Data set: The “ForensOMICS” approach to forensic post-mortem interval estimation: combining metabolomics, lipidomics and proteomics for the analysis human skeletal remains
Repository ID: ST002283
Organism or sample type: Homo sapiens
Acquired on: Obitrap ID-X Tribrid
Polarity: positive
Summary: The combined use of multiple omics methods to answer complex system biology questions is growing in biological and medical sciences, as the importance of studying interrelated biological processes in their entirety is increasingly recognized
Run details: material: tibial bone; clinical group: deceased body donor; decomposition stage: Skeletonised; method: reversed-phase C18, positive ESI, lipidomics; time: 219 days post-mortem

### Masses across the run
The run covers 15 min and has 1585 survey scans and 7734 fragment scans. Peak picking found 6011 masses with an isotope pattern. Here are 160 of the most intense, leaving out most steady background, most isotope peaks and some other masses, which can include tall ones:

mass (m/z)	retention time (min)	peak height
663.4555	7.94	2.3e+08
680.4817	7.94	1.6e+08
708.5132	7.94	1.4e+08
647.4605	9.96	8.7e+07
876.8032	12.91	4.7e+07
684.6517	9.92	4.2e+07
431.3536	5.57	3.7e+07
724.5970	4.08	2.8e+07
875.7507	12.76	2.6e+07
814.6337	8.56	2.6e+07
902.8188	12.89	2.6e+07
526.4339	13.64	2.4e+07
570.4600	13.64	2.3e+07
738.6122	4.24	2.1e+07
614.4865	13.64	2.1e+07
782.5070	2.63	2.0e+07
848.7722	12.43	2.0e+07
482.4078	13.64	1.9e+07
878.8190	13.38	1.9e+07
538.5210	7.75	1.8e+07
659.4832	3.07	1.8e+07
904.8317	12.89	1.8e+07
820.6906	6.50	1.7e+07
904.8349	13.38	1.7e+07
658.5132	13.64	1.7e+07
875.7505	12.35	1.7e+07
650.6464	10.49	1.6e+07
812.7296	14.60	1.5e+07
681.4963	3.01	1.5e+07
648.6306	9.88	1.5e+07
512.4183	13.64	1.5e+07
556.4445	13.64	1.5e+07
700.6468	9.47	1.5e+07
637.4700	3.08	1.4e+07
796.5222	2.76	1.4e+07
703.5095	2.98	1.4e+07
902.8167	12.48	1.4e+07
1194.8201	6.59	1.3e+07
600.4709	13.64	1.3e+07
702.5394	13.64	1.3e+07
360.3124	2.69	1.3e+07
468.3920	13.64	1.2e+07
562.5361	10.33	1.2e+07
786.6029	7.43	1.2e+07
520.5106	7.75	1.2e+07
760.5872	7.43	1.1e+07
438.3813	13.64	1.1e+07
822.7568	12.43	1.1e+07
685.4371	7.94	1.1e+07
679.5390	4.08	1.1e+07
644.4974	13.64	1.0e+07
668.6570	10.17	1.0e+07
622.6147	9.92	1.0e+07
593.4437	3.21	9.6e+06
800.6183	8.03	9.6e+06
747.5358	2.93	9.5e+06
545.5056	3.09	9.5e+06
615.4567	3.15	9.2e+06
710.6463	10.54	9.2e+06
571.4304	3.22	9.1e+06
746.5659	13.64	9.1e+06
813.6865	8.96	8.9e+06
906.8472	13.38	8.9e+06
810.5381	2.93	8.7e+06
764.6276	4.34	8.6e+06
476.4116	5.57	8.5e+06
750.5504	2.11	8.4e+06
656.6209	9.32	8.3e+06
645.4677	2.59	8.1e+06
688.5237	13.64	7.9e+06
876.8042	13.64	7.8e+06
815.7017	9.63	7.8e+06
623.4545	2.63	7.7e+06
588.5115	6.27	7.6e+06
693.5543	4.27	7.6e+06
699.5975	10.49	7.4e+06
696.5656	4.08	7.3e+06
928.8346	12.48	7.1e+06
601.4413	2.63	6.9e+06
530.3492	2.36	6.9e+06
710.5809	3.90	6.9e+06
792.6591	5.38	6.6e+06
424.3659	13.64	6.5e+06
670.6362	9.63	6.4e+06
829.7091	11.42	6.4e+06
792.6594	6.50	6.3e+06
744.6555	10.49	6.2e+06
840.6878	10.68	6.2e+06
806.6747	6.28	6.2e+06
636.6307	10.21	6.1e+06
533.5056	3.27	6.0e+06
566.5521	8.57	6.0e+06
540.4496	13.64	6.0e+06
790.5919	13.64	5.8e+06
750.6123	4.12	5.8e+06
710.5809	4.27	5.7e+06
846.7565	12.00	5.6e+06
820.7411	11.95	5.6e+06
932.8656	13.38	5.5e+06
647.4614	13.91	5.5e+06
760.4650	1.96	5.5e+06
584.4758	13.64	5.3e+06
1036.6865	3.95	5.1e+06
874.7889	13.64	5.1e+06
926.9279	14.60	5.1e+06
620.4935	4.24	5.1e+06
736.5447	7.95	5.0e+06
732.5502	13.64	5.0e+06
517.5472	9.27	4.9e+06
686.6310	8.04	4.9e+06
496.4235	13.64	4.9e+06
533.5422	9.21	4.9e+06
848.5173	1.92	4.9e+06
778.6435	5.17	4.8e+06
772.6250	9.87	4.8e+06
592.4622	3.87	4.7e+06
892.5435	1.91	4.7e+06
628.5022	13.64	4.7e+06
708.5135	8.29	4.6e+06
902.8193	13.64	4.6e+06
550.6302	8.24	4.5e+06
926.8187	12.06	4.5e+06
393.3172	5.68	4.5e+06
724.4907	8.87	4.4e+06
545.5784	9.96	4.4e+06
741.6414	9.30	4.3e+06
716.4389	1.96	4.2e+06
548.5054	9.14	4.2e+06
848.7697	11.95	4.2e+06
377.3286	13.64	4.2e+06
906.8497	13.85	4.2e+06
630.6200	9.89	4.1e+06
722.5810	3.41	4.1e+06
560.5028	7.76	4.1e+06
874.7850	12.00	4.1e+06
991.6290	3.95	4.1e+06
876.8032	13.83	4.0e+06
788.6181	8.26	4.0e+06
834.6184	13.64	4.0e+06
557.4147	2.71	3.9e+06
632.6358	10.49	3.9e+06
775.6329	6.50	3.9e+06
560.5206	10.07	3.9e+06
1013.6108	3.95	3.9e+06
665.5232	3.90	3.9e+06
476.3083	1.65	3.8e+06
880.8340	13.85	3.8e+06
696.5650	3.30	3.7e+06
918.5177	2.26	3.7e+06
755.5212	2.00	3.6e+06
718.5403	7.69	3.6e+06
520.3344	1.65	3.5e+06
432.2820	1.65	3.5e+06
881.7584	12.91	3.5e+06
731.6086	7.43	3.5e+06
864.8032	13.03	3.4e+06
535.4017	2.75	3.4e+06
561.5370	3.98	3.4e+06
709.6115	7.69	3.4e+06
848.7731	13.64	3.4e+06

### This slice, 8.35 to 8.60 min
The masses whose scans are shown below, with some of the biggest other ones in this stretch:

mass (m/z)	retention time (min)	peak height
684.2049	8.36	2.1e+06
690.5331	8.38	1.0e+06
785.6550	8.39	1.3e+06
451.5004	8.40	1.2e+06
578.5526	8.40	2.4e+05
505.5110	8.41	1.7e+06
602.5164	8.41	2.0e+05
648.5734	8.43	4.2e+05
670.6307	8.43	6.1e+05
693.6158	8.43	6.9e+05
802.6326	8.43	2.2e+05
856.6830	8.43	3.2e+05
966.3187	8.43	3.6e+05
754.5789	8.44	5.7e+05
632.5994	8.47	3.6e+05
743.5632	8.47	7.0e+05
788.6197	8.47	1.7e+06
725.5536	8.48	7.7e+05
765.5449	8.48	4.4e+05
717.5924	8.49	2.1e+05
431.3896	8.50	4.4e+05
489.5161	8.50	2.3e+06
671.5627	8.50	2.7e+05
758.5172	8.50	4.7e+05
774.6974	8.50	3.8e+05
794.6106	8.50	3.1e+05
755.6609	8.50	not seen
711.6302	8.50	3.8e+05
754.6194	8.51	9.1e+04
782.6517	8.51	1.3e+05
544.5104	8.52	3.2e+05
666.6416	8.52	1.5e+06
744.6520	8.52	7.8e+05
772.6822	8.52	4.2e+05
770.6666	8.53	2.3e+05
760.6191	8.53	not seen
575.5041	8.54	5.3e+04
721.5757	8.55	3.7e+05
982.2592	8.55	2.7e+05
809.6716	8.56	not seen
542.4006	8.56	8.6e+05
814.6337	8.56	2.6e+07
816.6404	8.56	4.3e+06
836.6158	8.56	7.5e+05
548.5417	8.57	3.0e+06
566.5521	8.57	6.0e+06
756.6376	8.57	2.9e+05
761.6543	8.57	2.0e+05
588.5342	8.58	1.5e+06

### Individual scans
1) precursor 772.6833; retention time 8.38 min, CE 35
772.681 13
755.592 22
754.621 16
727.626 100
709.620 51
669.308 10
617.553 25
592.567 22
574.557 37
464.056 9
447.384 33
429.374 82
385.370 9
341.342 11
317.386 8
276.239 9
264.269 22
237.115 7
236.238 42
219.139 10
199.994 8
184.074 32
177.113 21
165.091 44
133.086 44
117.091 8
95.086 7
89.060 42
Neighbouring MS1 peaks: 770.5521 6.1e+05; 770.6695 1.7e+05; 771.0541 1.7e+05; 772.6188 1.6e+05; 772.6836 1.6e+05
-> Losses from the precursor: C2H7N to 727.626. Small ions: 165.091 C10H13O2+, 117.091 C6H13O2+, 95.086 C7H11+, 89.060 C4H9O2+.

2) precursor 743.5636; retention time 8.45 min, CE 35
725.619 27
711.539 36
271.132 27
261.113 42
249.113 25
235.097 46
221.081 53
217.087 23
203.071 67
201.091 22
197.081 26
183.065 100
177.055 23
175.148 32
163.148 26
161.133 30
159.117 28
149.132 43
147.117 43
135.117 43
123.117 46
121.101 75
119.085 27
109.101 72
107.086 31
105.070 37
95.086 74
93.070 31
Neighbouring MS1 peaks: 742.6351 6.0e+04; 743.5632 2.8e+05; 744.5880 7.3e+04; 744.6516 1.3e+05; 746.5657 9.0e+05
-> Small ions: 163.148 C12H19+, 161.133 C12H17+, 159.117 C12H15+, 149.132 C11H17+, 147.117 C11H15+, 135.117 C10H15+, 123.117 C9H15+, 121.101 C9H13+, 119.085 C9H11+, 109.101 C8H13+, 107.086 C8H11+, 105.070 C8H9+, 95.086 C7H11+, 93.070 C7H9+. Candidate ion formulas, none certain: C49H75O5+ 0.43.

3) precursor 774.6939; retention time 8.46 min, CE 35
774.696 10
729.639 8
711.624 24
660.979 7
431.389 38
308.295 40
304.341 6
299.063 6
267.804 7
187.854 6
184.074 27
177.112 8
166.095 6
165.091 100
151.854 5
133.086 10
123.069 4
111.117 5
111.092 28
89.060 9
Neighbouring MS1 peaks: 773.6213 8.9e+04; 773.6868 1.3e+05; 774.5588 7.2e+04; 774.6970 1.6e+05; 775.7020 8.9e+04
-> Small ions: 165.091 C10H13O2+, 111.092 C6H11N2+, 89.060 C4H9O2+.

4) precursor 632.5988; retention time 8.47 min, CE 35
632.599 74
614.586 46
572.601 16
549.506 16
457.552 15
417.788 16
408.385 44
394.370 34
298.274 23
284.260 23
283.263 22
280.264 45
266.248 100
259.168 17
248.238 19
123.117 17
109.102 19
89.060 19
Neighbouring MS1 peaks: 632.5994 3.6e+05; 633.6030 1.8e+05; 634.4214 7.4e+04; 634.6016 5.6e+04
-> C41H78NO3+; most likely C41H79NO4 as [M+H-H2O]+. No structure assigned.
Peak assignments: 109.102 C8H13+; 123.117 C9H15+; 248.238 C17H30N+; 266.248 C17H32NO+; 280.264 C18H34NO+; 283.263 C18H35O2+; 298.274 C18H36NO2+; 408.385 C26H50NO2+; 614.586 C41H76NO2+ (loss of H2O); 632.599 C41H78NO3+ precursor

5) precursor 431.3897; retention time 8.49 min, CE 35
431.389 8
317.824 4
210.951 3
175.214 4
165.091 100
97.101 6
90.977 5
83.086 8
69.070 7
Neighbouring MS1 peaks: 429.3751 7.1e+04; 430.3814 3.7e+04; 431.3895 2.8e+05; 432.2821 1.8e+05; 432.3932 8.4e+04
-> Tentatively alpha-Tocopherol, Cc1c(C)c2c(c(C)c1O)CCC(C)(CCCC(C)CCCC(C)CCCC(C)C)O2 or a related isomer (C29H50O2, [M+H]+). Likely class: Prenol lipids.
Peak assignments: 69.070 C5H9+; 83.086 C6H11+; 97.101 C7H13+; 165.091 C10H13O2+; 431.389 C29H51O2+ precursor

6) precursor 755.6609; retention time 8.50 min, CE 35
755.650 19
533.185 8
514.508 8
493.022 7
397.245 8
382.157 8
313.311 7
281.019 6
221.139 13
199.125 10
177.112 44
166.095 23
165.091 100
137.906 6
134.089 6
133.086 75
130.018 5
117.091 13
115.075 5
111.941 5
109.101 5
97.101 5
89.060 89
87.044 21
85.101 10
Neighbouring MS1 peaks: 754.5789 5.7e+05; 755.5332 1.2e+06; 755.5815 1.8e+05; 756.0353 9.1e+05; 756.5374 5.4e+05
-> Small ions: 165.091 C10H13O2+, 117.091 C6H13O2+, 89.060 C4H9O2+, 87.044 C4H7O2+, 85.101 C6H13+.

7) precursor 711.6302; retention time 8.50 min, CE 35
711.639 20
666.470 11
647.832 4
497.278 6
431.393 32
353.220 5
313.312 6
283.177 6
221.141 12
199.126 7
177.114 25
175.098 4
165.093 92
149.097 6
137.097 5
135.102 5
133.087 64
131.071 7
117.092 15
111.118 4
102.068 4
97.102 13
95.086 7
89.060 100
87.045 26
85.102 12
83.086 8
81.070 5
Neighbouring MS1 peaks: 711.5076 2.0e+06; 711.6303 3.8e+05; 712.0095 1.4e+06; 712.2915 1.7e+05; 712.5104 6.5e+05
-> Small ions: 95.086 C7H11+, 83.086 C6H11+, 81.070 C6H9+. The spectrum may be mixed.

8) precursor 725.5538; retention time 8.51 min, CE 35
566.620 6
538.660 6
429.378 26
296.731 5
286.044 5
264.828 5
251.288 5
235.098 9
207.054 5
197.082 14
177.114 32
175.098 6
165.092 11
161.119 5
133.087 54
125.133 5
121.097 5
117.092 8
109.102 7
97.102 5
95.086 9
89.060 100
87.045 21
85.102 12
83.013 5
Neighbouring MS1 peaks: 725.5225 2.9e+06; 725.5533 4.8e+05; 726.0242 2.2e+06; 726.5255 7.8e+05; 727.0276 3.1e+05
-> Small ions: 121.097 C4H13N2O2+, 95.086 C7H11+, 85.102 C6H13+. The spectrum may be mixed.

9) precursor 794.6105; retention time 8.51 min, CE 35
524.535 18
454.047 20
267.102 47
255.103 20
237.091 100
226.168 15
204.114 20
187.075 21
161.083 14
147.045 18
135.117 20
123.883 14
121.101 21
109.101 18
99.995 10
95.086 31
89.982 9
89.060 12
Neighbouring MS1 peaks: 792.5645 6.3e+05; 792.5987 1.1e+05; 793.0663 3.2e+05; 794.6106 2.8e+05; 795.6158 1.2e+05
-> Small ions: 161.083 C8H9N4+, 135.117 C10H15+, 121.101 C9H13+, 109.101 C8H13+, 95.086 C7H11+, 89.060 C4H9O2+.

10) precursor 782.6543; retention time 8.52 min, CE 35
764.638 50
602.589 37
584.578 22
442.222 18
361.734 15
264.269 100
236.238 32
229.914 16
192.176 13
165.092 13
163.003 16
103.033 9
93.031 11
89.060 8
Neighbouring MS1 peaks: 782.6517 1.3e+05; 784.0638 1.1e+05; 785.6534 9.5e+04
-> Fragments are those of a hexosylceramide. Mass fits HexCer 40:2;O2, C46H87NO8, as [M+H]+.
Peak assignments: 165.092 C10H13O2+; 192.176 C13H22N+; 236.238 C16H30N+; 264.269 C18H34N+; 584.578 C40H74NO+ (loss of C6H14O7); 602.589 C40H76NO2+ (loss of C6H12O6); 764.638 C46H86NO7+ (loss of H2O)

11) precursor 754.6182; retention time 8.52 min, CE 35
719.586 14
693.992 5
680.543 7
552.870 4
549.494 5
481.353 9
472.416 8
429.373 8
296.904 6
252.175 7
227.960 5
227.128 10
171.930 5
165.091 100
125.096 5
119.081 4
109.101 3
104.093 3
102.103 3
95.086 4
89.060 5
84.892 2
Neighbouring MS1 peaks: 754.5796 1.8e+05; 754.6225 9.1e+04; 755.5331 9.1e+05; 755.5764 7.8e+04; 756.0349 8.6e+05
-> Best ion formula, uncertain: C44H84NO8+. The spectrum may be mixed.
Peak assignments: 95.086 C7H11+; 125.096 C8H13O+; 165.091 C10H13O2+; 227.128 C12H19O4+; 252.175 C18H22N+; 481.353 C28H49O6+

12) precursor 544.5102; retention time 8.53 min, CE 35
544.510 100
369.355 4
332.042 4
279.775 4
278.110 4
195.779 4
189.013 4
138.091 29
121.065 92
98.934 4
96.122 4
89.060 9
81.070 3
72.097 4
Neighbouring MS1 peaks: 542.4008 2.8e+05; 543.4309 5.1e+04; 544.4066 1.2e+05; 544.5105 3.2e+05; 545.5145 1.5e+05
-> Likely N-[2-(4-hydroxyphenyl)ethyl]octacosanamide, CCCCCCCCCCCCCCCCCCCCCCCCCCCC(=O)NCCc1ccc(O)cc1 or a close isomer (C36H65NO2, [M+H]+). Likely class: Phenols.
Peak assignments: 121.065 C8H9O+; 138.091 C8H12NO+; 544.510 C36H66NO2+ precursor

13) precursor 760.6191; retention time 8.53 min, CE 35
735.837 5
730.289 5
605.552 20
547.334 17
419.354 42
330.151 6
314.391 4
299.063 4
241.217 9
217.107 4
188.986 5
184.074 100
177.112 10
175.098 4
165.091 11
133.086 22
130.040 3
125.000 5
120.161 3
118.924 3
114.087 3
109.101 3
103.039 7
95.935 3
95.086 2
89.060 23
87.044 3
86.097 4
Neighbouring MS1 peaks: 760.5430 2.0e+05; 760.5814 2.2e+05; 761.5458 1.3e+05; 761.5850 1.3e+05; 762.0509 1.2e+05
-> Small ions: 165.091 C10H13O2+, 103.039 C4H7O3+, 89.060 C4H9O2+.

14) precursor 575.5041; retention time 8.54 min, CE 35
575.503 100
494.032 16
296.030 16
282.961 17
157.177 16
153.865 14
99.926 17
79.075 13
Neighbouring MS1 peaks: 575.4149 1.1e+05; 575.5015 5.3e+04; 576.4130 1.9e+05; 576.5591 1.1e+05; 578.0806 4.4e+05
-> The ion is C37H67O4+. A better scan would help confirm this. The spectrum may be mixed.

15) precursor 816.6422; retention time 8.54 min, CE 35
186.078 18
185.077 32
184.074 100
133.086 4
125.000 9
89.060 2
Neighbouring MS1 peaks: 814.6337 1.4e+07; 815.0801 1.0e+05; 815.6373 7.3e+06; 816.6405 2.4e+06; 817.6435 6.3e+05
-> Likely the lipid PC 38:2 (C46H88NO8P, [M+H]+). What was isolated is the M+2 isotope of that ion.

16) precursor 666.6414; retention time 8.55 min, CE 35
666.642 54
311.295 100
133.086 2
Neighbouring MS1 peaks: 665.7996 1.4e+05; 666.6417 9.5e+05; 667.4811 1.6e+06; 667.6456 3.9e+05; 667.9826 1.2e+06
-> Best ion formula, uncertain: C42H84NO4+.
Peak assignments: 311.295 C20H39O2+; 666.642 C42H84NO4+ precursor

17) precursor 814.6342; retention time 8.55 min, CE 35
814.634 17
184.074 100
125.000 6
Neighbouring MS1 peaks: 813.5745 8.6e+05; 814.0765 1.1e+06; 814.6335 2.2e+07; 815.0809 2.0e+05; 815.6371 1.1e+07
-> C46H89NO8P+; most likely C46H88NO8P as [M+H]+. No structure assigned.
Peak assignments: 125.000 C2H6O4P+; 184.074 C5H15NO4P+; 814.634 C46H89NO8P+ precursor

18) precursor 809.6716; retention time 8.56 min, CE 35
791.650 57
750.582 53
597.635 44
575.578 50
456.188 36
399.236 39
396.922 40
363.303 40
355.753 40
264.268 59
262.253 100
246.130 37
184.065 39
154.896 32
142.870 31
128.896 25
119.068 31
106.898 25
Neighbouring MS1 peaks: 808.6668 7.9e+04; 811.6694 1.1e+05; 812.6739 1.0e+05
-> Best ion formula, uncertain: C48H90NO8+. What was isolated is the M+1 isotope of that ion.

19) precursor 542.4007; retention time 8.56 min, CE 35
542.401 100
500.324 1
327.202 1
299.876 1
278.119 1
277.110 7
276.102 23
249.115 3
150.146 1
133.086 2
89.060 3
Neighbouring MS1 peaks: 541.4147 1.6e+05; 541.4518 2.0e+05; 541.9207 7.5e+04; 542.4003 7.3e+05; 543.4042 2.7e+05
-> Candidate ion formulas, none certain: C37H52NO2+ 0.84. Under C37H52NO2+: fragment formulas: 278.119 C18H16NO2+, 276.102 C18H14NO2+.

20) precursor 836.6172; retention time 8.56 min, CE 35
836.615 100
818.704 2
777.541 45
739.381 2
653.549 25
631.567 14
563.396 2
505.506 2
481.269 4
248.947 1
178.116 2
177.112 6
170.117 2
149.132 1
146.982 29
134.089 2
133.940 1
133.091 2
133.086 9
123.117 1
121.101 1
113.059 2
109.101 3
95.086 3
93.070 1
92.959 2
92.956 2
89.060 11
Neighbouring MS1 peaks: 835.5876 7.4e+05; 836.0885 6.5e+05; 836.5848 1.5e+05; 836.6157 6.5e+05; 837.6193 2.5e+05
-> Appears at about the same time as scan 17, and together they fit one molecule, C46H88NO8P, as [M+H]+ there and [M+Na]+ here. [M+Na]+ of PC 38:2, C46H88NO8P. This ion alone may not settle the call.
Peak assignments: 95.086 C7H11+; 109.101 C8H13+; 146.982 C2H5NaO4P+; 481.269 C24H43NaO6P+; 631.567 C41H75O4+; 777.541 C43H79NaO8P+ (loss of C3H9N); 836.615 C46H88NNaO8P+ precursor

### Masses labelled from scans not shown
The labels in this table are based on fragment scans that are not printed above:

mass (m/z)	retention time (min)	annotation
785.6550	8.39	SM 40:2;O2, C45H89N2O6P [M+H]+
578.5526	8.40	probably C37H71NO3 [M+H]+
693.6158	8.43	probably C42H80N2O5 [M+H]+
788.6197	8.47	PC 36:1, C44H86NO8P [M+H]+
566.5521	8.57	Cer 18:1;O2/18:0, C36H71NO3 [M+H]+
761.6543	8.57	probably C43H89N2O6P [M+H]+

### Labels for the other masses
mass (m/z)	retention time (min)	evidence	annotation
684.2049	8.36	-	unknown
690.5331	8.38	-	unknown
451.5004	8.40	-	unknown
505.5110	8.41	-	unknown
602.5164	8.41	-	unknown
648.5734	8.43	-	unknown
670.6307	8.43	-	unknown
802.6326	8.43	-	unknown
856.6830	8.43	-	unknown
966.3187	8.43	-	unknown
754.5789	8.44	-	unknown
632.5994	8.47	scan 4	probably C41H79NO4 [M+H-H2O]+
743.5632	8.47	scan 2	unknown
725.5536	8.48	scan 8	unknown
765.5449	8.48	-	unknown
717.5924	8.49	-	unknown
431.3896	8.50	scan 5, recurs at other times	tentatively alpha-Tocopherol or an isomer, C29H50O2 [M+H]+ (perhaps background, or a peak's tail)
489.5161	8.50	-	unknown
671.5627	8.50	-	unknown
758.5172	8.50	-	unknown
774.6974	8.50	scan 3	unknown
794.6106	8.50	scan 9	unknown
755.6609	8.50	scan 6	unknown
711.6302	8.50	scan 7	unknown
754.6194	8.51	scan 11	tentatively C44H84NO8+ (the spectrum may be mixed)
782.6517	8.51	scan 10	HexCer 40:2;O2, C46H87NO8 [M+H]+
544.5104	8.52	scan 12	likely N-[2-(4-hydroxyphenyl)ethyl]octacosanamide or an isomer, C36H65NO2 [M+H]+
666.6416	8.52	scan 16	tentatively C42H84NO4+
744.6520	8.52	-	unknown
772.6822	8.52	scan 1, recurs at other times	unknown (perhaps background, or a peak's tail)
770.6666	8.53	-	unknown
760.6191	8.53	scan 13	unknown
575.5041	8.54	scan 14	probably C37H67O4+ (the spectrum may be mixed)
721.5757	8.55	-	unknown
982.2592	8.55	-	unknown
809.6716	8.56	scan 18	perhaps an isotope peak of C48H90NO8+ (not in the survey scan, so doubtful)
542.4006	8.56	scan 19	unknown
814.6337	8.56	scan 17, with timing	probably [M+H]+ of the molecule that gives 836.6158 (likely PC 38:2)
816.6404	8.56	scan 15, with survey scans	probably an isotope peak of 814.6337
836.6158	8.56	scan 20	likely PC 38:2, C46H88NO8P [M+Na]+
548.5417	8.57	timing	probably [M+H-H2O]+ of the molecule that gives 566.5521 (Cer 18:1;O2/18:0)
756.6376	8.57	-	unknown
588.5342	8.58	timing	probably [M+Na]+ of the molecule that gives 566.5521 (Cer 18:1;O2/18:0)

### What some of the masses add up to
- At 8.56 min, 2 masses probably come from one molecule, likely PC 38:2 (C46H88NO8P): 836.6158 [M+Na]+ and 814.6337 [M+H]+.
- At 8.57 min, 3 masses probably come from one molecule, Cer 18:1;O2/18:0 (C36H71NO3): 566.5521 [M+H]+, 588.5342 [M+Na]+ and 548.5417 [M+H-H2O]+.